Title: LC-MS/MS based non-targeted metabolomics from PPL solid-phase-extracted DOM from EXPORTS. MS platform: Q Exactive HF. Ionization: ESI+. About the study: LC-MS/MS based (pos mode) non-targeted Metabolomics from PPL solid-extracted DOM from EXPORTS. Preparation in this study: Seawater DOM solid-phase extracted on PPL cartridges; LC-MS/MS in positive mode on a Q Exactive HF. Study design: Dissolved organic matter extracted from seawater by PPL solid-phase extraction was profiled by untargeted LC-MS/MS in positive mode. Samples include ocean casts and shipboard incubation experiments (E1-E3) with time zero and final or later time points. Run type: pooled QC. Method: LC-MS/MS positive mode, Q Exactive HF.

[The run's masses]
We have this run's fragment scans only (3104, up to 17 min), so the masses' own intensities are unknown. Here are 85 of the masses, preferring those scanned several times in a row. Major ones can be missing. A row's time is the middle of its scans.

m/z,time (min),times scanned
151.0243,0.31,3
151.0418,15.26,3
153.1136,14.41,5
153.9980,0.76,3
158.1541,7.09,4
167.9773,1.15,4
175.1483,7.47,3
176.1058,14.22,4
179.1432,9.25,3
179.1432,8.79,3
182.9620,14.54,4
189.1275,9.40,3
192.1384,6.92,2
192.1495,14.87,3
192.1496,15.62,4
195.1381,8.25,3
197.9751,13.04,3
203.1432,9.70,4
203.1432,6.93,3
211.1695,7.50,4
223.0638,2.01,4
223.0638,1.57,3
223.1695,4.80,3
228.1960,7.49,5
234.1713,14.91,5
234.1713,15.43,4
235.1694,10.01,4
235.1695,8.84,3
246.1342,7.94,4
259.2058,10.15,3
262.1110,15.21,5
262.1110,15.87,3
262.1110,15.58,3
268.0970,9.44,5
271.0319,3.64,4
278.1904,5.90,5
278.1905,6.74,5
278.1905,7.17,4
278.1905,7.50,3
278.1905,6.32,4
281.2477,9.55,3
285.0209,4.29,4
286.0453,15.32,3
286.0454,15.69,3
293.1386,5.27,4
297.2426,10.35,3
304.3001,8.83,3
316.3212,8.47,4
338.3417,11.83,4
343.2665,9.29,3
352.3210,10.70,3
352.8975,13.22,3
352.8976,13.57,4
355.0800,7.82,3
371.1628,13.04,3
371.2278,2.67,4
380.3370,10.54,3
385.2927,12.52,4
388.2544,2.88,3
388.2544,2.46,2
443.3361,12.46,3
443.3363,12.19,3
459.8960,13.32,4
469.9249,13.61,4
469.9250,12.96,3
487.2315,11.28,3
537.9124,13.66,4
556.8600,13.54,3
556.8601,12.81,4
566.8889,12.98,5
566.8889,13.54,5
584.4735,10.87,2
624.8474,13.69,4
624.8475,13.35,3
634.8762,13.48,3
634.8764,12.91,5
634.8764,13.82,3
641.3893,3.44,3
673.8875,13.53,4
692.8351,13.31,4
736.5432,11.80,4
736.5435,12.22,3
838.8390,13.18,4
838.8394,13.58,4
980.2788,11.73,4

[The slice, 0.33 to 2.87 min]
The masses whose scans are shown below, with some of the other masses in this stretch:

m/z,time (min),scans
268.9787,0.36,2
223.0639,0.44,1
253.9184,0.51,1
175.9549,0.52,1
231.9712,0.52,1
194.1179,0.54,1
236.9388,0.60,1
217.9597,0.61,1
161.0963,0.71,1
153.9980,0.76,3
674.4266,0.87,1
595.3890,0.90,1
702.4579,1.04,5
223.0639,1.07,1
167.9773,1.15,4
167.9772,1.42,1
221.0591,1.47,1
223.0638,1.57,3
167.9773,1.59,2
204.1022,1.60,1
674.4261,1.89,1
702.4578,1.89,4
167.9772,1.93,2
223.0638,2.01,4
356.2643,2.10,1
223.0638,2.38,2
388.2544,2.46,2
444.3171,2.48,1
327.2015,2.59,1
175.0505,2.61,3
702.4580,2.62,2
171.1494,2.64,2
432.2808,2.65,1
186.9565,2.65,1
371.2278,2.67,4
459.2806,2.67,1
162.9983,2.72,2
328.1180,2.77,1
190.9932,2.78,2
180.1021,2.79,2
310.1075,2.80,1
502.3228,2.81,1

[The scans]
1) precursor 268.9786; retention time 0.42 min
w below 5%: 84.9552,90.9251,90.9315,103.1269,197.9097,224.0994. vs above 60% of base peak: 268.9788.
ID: Reads as inorganic or metal-containing ion. Estimated probability 0.65.

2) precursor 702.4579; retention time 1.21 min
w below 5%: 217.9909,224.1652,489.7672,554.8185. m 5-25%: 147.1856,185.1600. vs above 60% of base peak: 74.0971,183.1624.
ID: Tentative formulas, best first: C40H64NO9+ 0.51. If right, neutral C40H63NO9, [M+H]+. Assuming C40H64NO9+: assigned ions: 224.1652 C13H22NO2+, 74.0971 C4H12N+.

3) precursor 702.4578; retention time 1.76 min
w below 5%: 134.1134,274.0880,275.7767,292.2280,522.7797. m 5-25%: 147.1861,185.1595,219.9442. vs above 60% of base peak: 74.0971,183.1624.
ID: Tentative formulas, best first: C40H64NO9+ 0.34. By mass alone: 74.0971 C4H12N+.

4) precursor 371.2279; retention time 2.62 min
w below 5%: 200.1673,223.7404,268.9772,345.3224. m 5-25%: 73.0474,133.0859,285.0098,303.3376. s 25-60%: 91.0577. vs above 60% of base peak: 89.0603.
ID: [M+H]+ of C16H34O9; best candidate, uncertain: Octaethylene glycol, OCCOCCOCCOCCOCCOCCOCCOCCO. This ion alone may not settle the call. Estimated probability 0.53.
Peak assignments:
- m/z 133.0859 C6H13O3+
- m/z 89.0603 C4H9O2+

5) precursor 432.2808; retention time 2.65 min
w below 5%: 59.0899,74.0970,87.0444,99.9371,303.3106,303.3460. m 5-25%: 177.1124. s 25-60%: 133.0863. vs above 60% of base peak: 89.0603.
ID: Likely Nonaethylene glycol, OCCOCCOCCOCCOCCOCCOCCOCCOCCO (C18H38O10, [M+NH4]+). Estimated probability 0.86. Class: Organooxygen compounds.
Chance of each structure for C18H38O10 [M+NH4]+:
- Nonaethylene glycol, OCCOCCOCCOCCOCCOCCOCCOCCOCCO, p=86%
- none of these, p=14%
Peak assignments:
- m/z 177.1124 C8H17O4+
- m/z 133.0863 C6H13O3+
- m/z 89.0603 C4H9O2+

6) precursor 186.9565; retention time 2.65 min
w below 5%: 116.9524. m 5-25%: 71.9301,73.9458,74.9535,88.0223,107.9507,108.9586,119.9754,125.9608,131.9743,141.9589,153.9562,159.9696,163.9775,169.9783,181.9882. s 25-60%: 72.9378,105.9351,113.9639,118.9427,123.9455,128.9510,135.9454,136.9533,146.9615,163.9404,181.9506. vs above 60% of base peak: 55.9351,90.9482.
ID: Reads as inorganic or metal-containing ion. Estimated probability 0.80.

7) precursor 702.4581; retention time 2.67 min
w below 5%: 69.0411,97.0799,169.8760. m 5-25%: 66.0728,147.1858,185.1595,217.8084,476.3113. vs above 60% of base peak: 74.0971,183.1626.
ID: Tentative formulas, best first: C40H64NO9+ 0.19. By mass alone: 74.0971 C4H12N+.

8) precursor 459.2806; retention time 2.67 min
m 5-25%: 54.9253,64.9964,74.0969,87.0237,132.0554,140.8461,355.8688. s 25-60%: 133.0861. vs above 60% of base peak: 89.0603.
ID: Likely decaethylene glycol, OCCOCCOCCOCCOCCOCCOCCOCCOCCOCCO (C20H42O11, [M+H]+). Estimated probability 0.86. Class: Organooxygen compounds.
Chance of each structure for C20H42O11 [M+H]+:
- decaethylene glycol, OCCOCCOCCOCCOCCOCCOCCOCCOCCOCCO, p=86%
- none of these, p=14%
Peak assignments:
- m/z 133.0861 C6H13O3+
- m/z 89.0603 C4H9O2+

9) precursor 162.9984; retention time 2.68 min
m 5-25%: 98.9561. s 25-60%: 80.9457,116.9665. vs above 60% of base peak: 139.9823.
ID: Reads as inorganic or metal-containing ion. Estimated probability 0.80.

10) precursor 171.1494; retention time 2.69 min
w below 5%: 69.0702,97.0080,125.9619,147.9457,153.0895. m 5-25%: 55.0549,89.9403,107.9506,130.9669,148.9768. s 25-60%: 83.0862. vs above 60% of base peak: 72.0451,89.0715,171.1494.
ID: C9H19N2O+; most likely C9H18N2O as [M+H]+. No structure assigned. Estimated probability 0.89.
Chance of each structure for C9H18N2O [M+H]+:
- 3-Cyclohexyl-1,1-dimethylurea, CN(C)C(=O)NC1CCCCC1, p=14%
- none of these, p=86%
Peak assignments:
- m/z 171.1494 C9H19N2O+ precursor
- m/z 89.0715 C3H9N2O+
- m/z 83.0862 C6H11+
- m/z 72.0451 C3H6NO+
- m/z 55.0549 C4H7+

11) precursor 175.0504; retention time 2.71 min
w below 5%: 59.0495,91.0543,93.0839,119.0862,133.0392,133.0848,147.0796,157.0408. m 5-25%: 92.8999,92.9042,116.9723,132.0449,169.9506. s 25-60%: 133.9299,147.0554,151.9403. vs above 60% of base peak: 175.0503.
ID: Best ion formula, uncertain: C9H7N2O2+.

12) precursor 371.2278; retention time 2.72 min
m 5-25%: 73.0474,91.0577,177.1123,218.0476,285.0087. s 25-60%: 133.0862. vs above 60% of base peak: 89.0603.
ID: Likely Octaethylene glycol, OCCOCCOCCOCCOCCOCCOCCOCCO (C16H34O9, [M+H]+). Estimated probability 0.86.
Chance of each structure for C16H34O9 [M+H]+:
- Octaethylene glycol, OCCOCCOCCOCCOCCOCCOCCOCCO, p=86%
- none of these, p=14%
Peak assignments:
- m/z 177.1123 C8H17O4+
- m/z 133.0862 C6H13O3+
- m/z 89.0603 C4H9O2+

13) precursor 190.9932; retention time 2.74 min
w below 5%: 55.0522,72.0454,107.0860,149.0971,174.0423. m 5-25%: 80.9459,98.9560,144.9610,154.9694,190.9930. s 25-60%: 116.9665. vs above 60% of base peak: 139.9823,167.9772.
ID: Reads as inorganic or metal-containing ion. Estimated probability 0.80.

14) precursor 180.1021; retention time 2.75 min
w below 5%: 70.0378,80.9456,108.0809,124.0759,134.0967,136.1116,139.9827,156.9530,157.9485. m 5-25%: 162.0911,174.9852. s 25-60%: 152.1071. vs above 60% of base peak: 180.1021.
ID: Ion formula C10H14NO2+; adduct and structure open. Estimated probability 1.00.
Peak assignments:
- m/z 180.1021 C10H14NO2+ precursor
- m/z 162.0911 C10H12NO+
- m/z 152.1071 C9H14NO+
- m/z 136.1116 C9H14N+
- m/z 134.0967 C9H12N+
- m/z 124.0759 C7H10NO+
- m/z 108.0809 C7H10N+

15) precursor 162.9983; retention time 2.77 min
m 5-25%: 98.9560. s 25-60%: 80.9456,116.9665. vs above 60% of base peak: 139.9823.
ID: Reads as inorganic or metal-containing ion. Estimated probability 0.80.

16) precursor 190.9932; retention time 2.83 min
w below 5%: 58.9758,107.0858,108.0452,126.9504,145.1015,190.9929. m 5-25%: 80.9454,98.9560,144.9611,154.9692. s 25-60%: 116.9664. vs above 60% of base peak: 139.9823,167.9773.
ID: Reads as inorganic or metal-containing ion. Estimated probability 0.80.

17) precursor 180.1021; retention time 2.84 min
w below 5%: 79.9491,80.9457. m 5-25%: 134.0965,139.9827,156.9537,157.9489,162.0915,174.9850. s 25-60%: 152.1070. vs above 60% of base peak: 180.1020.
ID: Likely fusaric acid, CCCCc1ccc(C(=O)O)nc1 (C10H13NO2, [M+H]+). Estimated probability 0.76.
Chance of each structure for C10H13NO2 [M+H]+:
- fusaric acid, CCCCc1ccc(C(=O)O)nc1, p=76%
- none of these, p=24%
Peak assignments:
- m/z 180.1020 C10H14NO2+ precursor
- m/z 162.0915 C10H12NO+
- m/z 152.1070 C9H14NO+
- m/z 134.0965 C9H12N+

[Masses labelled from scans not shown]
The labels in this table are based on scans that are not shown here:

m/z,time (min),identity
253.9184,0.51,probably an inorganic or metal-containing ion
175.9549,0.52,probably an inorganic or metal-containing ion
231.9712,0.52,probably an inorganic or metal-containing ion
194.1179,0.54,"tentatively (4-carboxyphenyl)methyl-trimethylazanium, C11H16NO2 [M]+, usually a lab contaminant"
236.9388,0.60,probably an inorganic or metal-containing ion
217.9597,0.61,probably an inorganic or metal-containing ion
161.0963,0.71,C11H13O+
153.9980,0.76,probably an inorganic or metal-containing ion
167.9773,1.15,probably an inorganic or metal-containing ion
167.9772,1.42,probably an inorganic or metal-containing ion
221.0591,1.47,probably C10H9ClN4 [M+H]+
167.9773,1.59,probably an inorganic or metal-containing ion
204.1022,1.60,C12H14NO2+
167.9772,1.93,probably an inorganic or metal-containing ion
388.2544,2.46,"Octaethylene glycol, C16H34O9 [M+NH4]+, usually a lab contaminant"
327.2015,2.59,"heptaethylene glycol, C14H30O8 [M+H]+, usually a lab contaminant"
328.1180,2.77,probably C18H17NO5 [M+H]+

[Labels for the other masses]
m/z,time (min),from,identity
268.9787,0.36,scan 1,probably an inorganic or metal-containing ion
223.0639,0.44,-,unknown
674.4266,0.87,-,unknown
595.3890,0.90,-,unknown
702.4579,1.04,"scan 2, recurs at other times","unknown (perhaps background, or a peak's tail)"
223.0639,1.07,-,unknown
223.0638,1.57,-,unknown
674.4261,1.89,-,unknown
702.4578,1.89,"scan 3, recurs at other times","unknown (perhaps background, or a peak's tail)"
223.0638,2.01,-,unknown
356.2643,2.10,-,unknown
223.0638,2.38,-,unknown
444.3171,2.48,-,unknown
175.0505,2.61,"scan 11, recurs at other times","tentatively C9H7N2O2+ (perhaps background, or a peak's tail)"
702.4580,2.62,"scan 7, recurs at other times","unknown (perhaps background, or a peak's tail)"
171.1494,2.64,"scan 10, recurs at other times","probably C9H18N2O [M+H]+ (perhaps background, or a peak's tail)"
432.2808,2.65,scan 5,"likely Nonaethylene glycol, C18H38O10 [M+NH4]+, usually a lab contaminant"
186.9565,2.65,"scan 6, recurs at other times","probably an inorganic or metal-containing ion (perhaps background, or a peak's tail)"
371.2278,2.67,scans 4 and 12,"likely Octaethylene glycol, C16H34O9 [M+H]+, usually a lab contaminant"
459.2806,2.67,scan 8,"likely decaethylene glycol, C20H42O11 [M+H]+, usually a lab contaminant"
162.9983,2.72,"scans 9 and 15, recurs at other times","probably an inorganic or metal-containing ion (perhaps background, or a peak's tail)"
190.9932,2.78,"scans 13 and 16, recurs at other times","probably an inorganic or metal-containing ion (perhaps background, or a peak's tail)"
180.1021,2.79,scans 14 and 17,"likely fusaric acid, C10H13NO2 [M+H]+"
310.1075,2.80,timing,probably [M+H-H2O]+ of the molecule that gives 328.1180 (C18H17NO5)
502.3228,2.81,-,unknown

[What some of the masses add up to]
- At 2.77 min, 2 masses probably come from one molecule, C18H17NO5: 328.1180 [M+H]+ and 310.1075 [M+H-H2O]+.